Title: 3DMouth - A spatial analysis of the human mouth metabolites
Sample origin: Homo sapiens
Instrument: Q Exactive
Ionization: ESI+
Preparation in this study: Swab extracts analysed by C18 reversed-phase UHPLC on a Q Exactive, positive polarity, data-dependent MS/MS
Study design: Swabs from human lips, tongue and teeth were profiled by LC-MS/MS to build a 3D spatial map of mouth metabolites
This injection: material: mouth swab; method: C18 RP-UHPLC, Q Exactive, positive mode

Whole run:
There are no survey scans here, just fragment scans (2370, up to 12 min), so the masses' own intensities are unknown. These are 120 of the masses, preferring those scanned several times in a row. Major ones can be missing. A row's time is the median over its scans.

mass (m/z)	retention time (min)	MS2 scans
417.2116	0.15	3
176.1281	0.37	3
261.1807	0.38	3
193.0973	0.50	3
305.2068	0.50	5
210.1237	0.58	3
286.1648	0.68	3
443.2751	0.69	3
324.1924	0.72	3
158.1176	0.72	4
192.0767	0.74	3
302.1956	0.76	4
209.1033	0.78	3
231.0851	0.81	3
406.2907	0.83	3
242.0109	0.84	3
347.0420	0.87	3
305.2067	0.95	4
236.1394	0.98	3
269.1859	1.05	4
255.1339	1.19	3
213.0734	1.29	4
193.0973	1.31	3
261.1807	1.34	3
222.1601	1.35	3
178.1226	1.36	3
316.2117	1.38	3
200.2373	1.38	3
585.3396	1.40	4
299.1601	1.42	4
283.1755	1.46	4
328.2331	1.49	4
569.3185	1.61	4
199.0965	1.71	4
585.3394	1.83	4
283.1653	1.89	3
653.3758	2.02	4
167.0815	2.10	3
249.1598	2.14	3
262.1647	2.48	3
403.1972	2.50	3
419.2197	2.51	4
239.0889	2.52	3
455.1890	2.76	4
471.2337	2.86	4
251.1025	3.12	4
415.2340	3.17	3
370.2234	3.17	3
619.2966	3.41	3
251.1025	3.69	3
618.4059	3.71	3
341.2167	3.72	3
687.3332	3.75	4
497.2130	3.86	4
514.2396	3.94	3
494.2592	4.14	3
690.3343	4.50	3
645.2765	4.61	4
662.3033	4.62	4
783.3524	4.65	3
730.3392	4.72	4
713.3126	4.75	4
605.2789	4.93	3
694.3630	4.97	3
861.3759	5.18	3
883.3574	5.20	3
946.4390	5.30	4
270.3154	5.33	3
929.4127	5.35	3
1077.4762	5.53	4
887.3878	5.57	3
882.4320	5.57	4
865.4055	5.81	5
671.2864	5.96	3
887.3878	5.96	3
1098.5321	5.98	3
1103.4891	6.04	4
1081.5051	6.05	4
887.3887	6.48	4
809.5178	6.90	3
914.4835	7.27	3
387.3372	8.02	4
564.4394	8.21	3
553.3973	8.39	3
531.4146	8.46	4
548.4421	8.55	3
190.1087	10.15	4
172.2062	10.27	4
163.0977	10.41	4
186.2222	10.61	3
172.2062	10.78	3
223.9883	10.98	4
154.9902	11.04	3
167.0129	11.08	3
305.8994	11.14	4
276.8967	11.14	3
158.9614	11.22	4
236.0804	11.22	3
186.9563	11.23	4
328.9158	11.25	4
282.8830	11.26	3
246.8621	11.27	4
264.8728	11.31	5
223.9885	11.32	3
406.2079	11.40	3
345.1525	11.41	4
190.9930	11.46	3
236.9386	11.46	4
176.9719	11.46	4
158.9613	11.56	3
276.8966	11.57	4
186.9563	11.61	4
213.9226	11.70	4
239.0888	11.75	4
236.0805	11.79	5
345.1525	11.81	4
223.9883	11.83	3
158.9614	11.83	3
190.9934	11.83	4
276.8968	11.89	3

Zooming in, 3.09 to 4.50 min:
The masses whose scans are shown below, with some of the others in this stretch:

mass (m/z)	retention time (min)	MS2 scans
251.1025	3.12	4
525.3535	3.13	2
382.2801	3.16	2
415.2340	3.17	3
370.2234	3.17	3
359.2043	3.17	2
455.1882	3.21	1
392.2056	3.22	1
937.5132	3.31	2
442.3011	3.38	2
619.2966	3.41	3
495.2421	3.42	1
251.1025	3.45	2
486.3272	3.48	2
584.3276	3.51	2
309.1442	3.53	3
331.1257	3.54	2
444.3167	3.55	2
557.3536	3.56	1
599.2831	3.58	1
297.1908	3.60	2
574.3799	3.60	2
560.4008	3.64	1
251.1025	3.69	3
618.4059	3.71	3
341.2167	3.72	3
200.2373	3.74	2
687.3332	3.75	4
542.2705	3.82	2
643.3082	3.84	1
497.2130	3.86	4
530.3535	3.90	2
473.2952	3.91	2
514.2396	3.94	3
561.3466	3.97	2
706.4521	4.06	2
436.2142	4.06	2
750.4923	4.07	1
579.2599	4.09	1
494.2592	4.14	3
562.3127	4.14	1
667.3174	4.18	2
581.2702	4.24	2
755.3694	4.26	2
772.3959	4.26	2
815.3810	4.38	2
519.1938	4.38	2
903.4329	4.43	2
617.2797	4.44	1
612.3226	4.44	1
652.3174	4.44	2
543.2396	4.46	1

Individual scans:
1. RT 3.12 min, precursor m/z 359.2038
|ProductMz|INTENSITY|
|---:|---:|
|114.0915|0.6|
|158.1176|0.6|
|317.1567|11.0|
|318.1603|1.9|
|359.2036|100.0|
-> C16H32NaO7+; most likely C16H32O7 as [M+Na]+. No structure assigned. A better scan would help confirm this.
Chance of each structure for C16H32O7 [M+Na]+:
C=CCOCCOCCOCCOCCOCCOCCOC: 20%
none of these: 80%
Fragment ions:
317.1567: C13H26NaO7+ (C3H6 lost)
359.2036: C16H32NaO7+ (precursor)

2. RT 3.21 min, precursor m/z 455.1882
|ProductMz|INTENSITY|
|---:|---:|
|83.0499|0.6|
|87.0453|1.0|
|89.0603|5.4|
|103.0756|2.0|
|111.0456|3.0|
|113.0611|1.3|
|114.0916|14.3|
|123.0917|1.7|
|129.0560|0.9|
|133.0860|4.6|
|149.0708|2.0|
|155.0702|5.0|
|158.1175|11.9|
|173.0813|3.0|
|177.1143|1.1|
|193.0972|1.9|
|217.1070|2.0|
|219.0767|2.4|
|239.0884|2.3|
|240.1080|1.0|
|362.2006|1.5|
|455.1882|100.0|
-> Best ion formula, uncertain: C20H32NaO10+.

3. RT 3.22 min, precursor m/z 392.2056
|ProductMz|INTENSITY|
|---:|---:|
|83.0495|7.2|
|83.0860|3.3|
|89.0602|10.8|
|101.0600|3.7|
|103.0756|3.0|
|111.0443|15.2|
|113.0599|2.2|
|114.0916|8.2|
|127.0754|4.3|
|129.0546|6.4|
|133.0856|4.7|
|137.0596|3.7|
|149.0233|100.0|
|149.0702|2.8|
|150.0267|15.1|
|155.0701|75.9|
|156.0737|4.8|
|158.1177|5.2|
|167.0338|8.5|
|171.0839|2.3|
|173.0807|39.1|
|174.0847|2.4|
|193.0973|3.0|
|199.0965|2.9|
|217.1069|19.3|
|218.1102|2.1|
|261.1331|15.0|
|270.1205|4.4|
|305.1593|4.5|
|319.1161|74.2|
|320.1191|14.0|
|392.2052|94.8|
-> Best ion formula, uncertain: C20H27N5NaO2+. Another ion of the same compound would help confirm this.
Fragment ions:
83.0495: C5H7O+
111.0443: C6H7O2+
114.0916: C6H12NO+
127.0754: C7H11O2+
158.1177: C8H16NO2+
167.0338: C7H4N4Na+
270.1205: C13H17N3NaO2+
319.1161: C16H16N4NaO2+ (C4H11N lost)
392.2052: C20H27N5NaO2+ (precursor)

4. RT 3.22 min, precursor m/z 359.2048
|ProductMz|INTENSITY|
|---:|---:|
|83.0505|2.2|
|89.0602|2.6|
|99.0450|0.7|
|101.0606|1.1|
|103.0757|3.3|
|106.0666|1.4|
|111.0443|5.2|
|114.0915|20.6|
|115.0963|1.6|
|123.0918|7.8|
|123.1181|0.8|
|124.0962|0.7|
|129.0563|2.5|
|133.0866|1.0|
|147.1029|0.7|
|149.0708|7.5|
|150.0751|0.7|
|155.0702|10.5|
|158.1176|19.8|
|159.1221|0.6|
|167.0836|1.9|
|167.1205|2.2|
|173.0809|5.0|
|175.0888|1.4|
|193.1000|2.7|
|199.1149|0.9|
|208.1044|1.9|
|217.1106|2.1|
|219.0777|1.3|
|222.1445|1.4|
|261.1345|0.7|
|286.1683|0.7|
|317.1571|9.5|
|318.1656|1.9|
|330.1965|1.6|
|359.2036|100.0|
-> Best ion formula, uncertain: C16H32NaO7+. A better scan would help confirm this.

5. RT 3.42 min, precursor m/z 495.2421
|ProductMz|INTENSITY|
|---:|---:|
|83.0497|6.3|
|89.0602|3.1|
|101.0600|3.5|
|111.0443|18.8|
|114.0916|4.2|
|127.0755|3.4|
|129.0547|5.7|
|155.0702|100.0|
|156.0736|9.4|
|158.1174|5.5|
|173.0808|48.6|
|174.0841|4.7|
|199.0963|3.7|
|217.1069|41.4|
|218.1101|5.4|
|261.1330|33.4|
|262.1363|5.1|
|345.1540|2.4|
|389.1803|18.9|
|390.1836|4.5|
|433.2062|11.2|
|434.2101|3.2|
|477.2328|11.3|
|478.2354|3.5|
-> Best ion formula, uncertain: C22H39O12+. Another ion of the same compound would help confirm this.
Fragment ions:
83.0497: C5H7O+
111.0443: C6H7O2+
129.0547: C6H9O3+
217.1069: C10H17O5+
261.1330: C12H21O6+
389.1803: C18H29O9+
433.2062: C20H33O10+ (C2H6O2 lost)
477.2328: C22H37O11+ (H2O lost)

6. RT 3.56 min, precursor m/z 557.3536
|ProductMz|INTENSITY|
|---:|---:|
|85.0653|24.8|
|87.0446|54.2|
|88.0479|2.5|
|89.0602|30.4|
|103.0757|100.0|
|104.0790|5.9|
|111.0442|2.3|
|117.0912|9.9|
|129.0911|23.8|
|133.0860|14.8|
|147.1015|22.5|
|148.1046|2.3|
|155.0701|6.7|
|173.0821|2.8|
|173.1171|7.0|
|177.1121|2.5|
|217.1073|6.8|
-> Tentatively C=CCOCCOCCOCCOCCOCCOCCOCCOCCOCCOCCOCCOC (C26H52O12, [M+H]+). Class: Organooxygen compounds.
Chance of each structure for C26H52O12 [M+H]+:
C=CCOCCOCCOCCOCCOCCOCCOCCOCCOCCOCCOCCOC: 61%
COCCOCCOCCOCCOCCOCCOCCOCCOCCOCCOC1CCCCO1: 6%
C=COCCCOCCOCCOCCOCCOCCOCCOCCOCCOCCOCCOC: 3%
none of these: 30%
Fragment ions:
85.0653: C5H9O+
87.0446: C4H7O2+
89.0602: C4H9O2+
103.0757: C5H11O2+
117.0912: C6H13O2+
129.0911: C7H13O2+
133.0860: C6H13O3+
147.1015: C7H15O3+
173.1171: C9H17O3+
217.1073: C10H17O5+

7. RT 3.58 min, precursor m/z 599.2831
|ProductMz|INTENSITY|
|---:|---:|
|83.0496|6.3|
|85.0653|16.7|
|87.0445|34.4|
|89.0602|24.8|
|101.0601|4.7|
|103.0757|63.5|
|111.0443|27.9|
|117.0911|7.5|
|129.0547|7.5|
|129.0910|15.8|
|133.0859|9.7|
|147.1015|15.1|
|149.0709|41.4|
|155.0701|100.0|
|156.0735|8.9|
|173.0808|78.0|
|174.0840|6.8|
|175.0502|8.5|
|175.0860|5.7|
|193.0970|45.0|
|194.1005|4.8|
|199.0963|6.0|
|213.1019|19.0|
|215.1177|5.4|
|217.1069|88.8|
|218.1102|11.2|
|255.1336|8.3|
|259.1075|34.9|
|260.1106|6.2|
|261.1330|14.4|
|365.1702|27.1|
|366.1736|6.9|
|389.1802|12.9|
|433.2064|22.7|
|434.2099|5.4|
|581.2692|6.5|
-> Ranked ion formulas (unconfirmed): C28H43N2O12+ 0.31. By mass alone: 89.0602 C4H9O2+, 87.0445 C4H7O2+. Possible markers: 89.0602 (polyethylene glycol unit).

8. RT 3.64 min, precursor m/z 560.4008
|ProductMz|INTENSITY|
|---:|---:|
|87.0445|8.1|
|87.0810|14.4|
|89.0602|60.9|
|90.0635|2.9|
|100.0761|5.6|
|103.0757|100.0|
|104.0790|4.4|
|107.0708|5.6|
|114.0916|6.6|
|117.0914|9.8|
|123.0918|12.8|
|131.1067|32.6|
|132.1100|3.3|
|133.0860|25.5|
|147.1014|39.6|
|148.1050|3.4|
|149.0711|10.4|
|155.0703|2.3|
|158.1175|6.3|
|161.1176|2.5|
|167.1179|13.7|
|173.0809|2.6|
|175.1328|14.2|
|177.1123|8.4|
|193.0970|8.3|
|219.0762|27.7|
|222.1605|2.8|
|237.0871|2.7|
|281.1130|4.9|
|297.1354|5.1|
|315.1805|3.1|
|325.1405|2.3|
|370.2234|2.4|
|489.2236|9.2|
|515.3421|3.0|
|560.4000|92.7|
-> Best ion formula, uncertain: C26H58NO11+.
Fragment ions:
87.0445: C4H7O2+
87.0810: C5H11O+
89.0602: C4H9O2+
103.0757: C5H11O2+
107.0708: C4H11O3+
117.0914: C6H13O2+
131.1067: C7H15O2+
133.0860: C6H13O3+
147.1014: C7H15O3+
158.1175: C8H16NO2+
175.1328: C9H19O3+
177.1123: C8H17O4+
297.1354: C15H21O6+
560.4000: C26H58NO11+ (precursor)

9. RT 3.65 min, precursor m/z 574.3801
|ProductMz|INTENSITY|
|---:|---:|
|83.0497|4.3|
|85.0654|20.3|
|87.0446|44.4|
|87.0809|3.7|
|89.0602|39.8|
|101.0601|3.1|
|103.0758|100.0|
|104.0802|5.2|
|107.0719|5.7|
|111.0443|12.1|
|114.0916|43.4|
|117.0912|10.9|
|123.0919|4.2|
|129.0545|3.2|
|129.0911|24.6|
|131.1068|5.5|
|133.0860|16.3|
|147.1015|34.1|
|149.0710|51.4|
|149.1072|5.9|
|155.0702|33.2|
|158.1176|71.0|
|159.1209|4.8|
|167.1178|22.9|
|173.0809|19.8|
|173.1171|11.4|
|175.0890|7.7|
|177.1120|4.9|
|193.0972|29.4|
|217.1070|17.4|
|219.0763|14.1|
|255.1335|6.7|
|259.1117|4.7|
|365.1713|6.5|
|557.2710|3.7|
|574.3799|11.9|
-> Elutes with scan 6, and the two masses fit one molecule, C26H52O12, as [M+H]+ there and [M+NH4]+ here. So this ion is probably C26H56NO12+.
Fragment ions:
83.0497: C5H7O+
85.0654: C5H9O+
87.0446: C4H7O2+
89.0602: C4H9O2+
103.0758: C5H11O2+
107.0719: C4H11O3+
111.0443: C6H7O2+
117.0912: C6H13O2+
129.0911: C7H13O2+
131.1068: C7H15O2+
133.0860: C6H13O3+
147.1015: C7H15O3+
158.1176: C8H16NO2+
173.1171: C9H17O3+
177.1120: C8H17O4+
217.1070: C10H17O5+
259.1117: C19H15O+
574.3799: C26H56NO12+ (precursor)

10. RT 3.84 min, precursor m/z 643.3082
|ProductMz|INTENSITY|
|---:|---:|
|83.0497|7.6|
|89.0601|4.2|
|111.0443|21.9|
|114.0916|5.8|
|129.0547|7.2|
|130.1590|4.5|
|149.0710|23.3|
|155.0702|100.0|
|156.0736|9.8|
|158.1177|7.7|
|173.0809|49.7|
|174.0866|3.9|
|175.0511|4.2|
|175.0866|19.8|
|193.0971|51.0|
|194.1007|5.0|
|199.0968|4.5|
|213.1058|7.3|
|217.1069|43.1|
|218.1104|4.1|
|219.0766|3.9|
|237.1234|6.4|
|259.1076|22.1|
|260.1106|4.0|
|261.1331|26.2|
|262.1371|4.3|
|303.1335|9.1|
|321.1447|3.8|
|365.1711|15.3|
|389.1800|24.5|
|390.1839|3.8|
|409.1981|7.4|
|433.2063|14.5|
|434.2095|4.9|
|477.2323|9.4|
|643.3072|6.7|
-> Not annotated.

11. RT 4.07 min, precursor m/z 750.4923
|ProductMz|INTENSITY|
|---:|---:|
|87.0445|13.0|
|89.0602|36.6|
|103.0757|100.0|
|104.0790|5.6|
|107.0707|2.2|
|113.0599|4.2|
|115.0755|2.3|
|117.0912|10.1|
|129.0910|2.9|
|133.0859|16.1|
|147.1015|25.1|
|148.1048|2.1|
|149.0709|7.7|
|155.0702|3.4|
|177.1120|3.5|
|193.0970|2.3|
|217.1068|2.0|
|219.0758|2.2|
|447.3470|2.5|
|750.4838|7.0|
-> C34H72NO16+; most likely C34H68O16 as [M+NH4]+. No structure assigned. A better scan would help confirm this.
Chance of each structure for C34H68O16 [M+NH4]+:
C=CCOCCOCCOCCOCCOCCOCCOCCOCCOCCOCCOCCOCCOCCOCCOCCOC: 35%
C=C(C)OCCOCCOCCOCCOCCOCCOCCOCCOCCOCCOCCOCCOCCOCCOCCOC (in silico): 3%
C=COCCCOCCOCCOCCOCCOCCOCCOCCOCCOCCOCCOCCOCCOCCOCCOC: 3%
none of these: 59%
Fragment ions:
87.0445: C4H7O2+
89.0602: C4H9O2+
103.0757: C5H11O2+
113.0599: C6H9O2+
117.0912: C6H13O2+
133.0859: C6H13O3+
147.1015: C7H15O3+
750.4838: C34H72NO16+ (precursor)

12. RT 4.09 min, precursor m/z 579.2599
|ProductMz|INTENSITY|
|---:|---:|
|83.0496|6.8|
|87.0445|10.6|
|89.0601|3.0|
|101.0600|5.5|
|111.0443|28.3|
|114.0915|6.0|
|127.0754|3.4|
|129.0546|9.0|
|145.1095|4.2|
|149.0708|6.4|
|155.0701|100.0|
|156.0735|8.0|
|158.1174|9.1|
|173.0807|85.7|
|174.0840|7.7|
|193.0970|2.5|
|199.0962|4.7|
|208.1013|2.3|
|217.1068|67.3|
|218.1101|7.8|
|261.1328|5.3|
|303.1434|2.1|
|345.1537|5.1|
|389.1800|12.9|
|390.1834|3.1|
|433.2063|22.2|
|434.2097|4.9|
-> C26H43O14+; most likely C26H42O14 as [M+H]+. No structure assigned.
Chance of each structure for C26H42O14 [M+H]+:
O=C(O)CCCCC(=O)OCCOCCOC(=O)CCCCC(=O)OCCOCCOC(=O)CCCCC(=O)O (in silico): 18%
none of these: 82%
Fragment ions:
83.0496: C5H7O+
87.0445: C4H7O2+
101.0600: C5H9O2+
111.0443: C6H7O2+
129.0546: C6H9O3+
199.0962: C10H15O4+
217.1068: C10H17O5+
261.1328: C12H21O6+
345.1537: C16H25O8+
389.1800: C18H29O9+
433.2063: C20H33O10+

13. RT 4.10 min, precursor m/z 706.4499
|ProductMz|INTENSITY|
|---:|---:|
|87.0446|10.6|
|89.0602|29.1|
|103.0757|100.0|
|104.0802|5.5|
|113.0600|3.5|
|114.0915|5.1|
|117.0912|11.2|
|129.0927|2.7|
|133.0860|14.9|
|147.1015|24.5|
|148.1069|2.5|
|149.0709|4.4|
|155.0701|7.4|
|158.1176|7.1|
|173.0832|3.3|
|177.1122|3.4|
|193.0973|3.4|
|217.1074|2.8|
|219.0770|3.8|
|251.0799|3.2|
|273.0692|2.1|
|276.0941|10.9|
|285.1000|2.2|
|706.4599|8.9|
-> By mass alone: 89.0602 C4H9O2+, 87.0446 C4H7O2+. Possible markers: 89.0602 (polyethylene glycol unit).

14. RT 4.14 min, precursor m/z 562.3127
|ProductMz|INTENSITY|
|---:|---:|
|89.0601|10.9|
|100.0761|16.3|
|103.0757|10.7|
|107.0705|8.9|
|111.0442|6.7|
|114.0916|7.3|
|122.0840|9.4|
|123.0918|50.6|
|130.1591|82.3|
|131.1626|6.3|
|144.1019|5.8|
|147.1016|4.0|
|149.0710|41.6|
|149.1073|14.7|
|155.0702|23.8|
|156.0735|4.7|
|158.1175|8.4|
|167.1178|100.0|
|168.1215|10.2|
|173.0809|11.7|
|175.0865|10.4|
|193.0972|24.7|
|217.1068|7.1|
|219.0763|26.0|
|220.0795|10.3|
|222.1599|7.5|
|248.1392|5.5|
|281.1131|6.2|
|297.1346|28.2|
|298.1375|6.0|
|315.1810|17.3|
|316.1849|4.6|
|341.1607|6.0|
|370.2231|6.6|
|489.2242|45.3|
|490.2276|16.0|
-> By mass alone: 130.1591 C8H20N+, 107.0705 C4H11O3+, 89.0601 C4H9O2+.

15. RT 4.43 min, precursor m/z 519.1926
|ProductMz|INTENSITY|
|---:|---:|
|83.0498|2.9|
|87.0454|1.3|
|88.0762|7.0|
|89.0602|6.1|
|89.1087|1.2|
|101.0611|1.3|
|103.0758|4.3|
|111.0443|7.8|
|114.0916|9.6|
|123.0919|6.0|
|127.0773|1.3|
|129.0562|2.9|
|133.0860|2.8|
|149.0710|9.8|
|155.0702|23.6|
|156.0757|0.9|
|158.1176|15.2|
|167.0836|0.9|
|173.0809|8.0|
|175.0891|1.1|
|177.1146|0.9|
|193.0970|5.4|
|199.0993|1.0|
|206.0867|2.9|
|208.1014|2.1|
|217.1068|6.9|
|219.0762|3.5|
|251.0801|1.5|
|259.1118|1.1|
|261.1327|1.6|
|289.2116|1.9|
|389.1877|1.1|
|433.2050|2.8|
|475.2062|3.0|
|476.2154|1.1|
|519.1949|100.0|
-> Mass differences fit CO2 to 475.2062. By mass alone: 127.0773 C7H11O2+, 89.0602 C4H9O2+, 88.0762 C4H10NO+, 87.0454 C4H7O2+. Possible markers: 89.0602 (polyethylene glycol unit).

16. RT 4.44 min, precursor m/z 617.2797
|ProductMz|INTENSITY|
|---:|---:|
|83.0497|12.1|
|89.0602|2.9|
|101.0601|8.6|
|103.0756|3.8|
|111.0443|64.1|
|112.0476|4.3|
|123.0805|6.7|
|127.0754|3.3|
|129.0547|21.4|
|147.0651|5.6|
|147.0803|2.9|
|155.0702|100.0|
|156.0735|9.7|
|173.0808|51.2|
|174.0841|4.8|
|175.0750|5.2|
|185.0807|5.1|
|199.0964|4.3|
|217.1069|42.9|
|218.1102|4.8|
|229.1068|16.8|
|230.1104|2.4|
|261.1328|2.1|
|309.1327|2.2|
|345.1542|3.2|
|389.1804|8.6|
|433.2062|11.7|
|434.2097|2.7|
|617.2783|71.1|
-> C27H46NaO14+; most likely C27H46O14 as [M+Na]+. No structure assigned. Another ion of the same compound would help confirm this.
Fragment ions:
83.0497: C5H7O+
101.0601: C5H9O2+
111.0443: C6H7O2+
123.0805: C8H11O+
129.0547: C6H9O3+
147.0651: C6H11O4+
617.2783: C27H46NaO14+ (precursor)

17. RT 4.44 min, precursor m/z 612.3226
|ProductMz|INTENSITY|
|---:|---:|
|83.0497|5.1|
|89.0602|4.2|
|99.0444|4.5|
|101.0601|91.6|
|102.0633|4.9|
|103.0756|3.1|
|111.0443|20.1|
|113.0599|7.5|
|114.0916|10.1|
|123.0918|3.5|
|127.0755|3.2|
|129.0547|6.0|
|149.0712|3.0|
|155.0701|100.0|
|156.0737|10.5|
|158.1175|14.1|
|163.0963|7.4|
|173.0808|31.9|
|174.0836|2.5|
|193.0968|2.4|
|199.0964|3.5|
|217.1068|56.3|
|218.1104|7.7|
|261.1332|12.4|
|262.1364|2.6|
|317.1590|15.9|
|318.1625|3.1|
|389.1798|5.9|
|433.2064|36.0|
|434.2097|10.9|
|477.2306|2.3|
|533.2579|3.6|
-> Comes out with scan 16, and together they fit one molecule, C27H46O14, as [M+Na]+ there and [M+NH4]+ here. So this ion is probably C27H50NO14+.
Fragment ions:
83.0497: C5H7O+
89.0602: C4H9O2+
99.0444: C5H7O2+
101.0601: C5H9O2+
111.0443: C6H7O2+
113.0599: C6H9O2+
129.0547: C6H9O3+
158.1175: C8H16NO2+
163.0963: C7H15O4+
217.1068: C10H17O5+
261.1332: C12H21O6+
317.1590: C15H25O7+
389.1798: C18H29O9+
433.2064: C20H33O10+

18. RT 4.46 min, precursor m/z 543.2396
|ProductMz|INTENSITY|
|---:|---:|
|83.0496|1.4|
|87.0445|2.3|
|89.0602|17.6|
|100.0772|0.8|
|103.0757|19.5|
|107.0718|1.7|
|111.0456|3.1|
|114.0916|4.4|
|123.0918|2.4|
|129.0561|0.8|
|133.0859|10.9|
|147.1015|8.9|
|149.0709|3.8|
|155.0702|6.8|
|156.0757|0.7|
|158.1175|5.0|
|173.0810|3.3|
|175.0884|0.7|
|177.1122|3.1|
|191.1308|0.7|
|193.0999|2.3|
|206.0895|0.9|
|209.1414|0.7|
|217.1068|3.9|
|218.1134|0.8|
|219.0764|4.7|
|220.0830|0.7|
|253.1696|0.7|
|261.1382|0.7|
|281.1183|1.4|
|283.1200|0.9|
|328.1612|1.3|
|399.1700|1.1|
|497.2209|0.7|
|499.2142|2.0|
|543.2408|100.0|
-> C24H40NaO12+; most likely C24H40O12 as [M+Na]+. No structure assigned. Class: Carboxylic acids and derivatives. Another ion of the same compound would help confirm this.
Fragment ions:
83.0496: C5H7O+
87.0445: C4H7O2+
89.0602: C4H9O2+
103.0757: C5H11O2+
107.0718: C4H11O3+
111.0456: C6H7O2+
129.0561: C6H9O3+
133.0859: C6H13O3+
147.1015: C7H15O3+
177.1122: C8H17O4+
283.1200: C14H19O6+
399.1700: C19H27O9+
543.2408: C24H40NaO12+ (precursor)

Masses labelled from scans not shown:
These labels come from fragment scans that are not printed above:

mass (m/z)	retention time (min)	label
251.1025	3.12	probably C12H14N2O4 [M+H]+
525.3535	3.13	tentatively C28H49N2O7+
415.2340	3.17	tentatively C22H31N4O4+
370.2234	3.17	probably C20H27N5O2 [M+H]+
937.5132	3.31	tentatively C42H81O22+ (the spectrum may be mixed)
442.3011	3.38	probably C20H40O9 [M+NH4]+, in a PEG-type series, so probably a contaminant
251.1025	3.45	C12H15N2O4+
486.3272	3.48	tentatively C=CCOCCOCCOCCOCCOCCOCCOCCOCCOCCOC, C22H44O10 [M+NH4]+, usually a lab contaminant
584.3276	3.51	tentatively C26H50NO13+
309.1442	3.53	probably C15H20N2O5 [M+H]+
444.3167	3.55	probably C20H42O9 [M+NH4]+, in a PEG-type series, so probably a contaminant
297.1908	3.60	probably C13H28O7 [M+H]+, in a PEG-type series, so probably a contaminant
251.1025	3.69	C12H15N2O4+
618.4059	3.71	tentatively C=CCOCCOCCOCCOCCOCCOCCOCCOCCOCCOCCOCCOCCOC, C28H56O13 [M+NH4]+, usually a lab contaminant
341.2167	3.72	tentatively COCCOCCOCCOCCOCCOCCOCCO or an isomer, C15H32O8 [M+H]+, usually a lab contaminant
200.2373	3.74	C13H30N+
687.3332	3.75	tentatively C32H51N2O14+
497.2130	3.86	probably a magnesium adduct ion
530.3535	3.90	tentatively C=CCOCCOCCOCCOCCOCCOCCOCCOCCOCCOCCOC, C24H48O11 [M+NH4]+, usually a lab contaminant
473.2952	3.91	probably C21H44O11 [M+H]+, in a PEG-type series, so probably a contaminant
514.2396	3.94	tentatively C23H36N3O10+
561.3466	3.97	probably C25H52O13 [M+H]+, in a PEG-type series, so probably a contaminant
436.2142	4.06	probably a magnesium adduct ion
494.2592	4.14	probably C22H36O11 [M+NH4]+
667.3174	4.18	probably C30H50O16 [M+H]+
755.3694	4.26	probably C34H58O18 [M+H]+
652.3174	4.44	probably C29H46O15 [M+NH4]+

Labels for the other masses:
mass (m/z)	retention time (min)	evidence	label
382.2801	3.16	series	probably a PEG-type polymer or detergent, in a series 44.026 Da apart in neutral mass
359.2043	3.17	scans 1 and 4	probably C16H32O7 [M+Na]+
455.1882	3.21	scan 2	tentatively C20H32NaO10+
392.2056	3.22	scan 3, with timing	probably [M+Na]+ of the molecule that gives 370.2234 (C20H27N5O2)
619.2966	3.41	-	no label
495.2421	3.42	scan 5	tentatively C22H39O12+
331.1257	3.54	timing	probably [M+Na]+ of the molecule that gives 309.1442 (C15H20N2O5)
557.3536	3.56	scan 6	tentatively C=CCOCCOCCOCCOCCOCCOCCOCCOCCOCCOCCOCCOC, C26H52O12 [M+H]+, usually a lab contaminant
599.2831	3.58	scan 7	no label
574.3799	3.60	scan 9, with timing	probably [M+NH4]+ of the molecule that gives 557.3536 (tentatively C=CCOCCOCCOCCOCCOCCOCCOCCOCCOCCOCCOCCOC), usually a lab contaminant
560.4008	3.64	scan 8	tentatively C26H58NO11+
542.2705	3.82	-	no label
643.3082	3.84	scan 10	no label
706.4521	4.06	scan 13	no label
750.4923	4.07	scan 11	probably C34H68O16 [M+NH4]+, in a PEG-type series, so probably a contaminant
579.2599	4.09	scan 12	probably C26H42O14 [M+H]+
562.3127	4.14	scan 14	no label
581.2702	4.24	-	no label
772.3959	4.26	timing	probably [M+NH4]+ of the molecule that gives 755.3694 (C34H58O18)
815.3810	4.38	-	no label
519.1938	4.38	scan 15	no label
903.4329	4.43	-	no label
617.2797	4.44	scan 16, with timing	probably [M+Na]+ of the molecule that gives 612.3226 (C27H46O14)
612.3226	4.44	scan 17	probably C27H46O14 [M+NH4]+
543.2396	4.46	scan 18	probably C24H40O12 [M+Na]+

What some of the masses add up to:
- At 3.17 min, 2 masses probably come from one molecule, C20H27N5O2: 370.2234 [M+H]+ and 392.2056 [M+Na]+.
- At 3.53 min, 2 masses probably come from one molecule, C15H20N2O5: 309.1442 [M+H]+ and 331.1257 [M+Na]+.
- At 3.56 min, 2 masses probably come from one molecule, tentatively C=CCOCCOCCOCCOCCOCCOCCOCCOCCOCCOCCOCCOC (C26H52O12), usually a lab contaminant: 557.3536 [M+H]+ and 574.3799 [M+NH4]+.
- At 4.26 min, 2 masses probably come from one molecule, C34H58O18: 755.3694 [M+H]+ and 772.3959 [M+NH4]+.
- At 4.44 min, 2 masses probably come from one molecule, C27H46O14: 612.3226 [M+NH4]+ and 617.2797 [M+Na]+.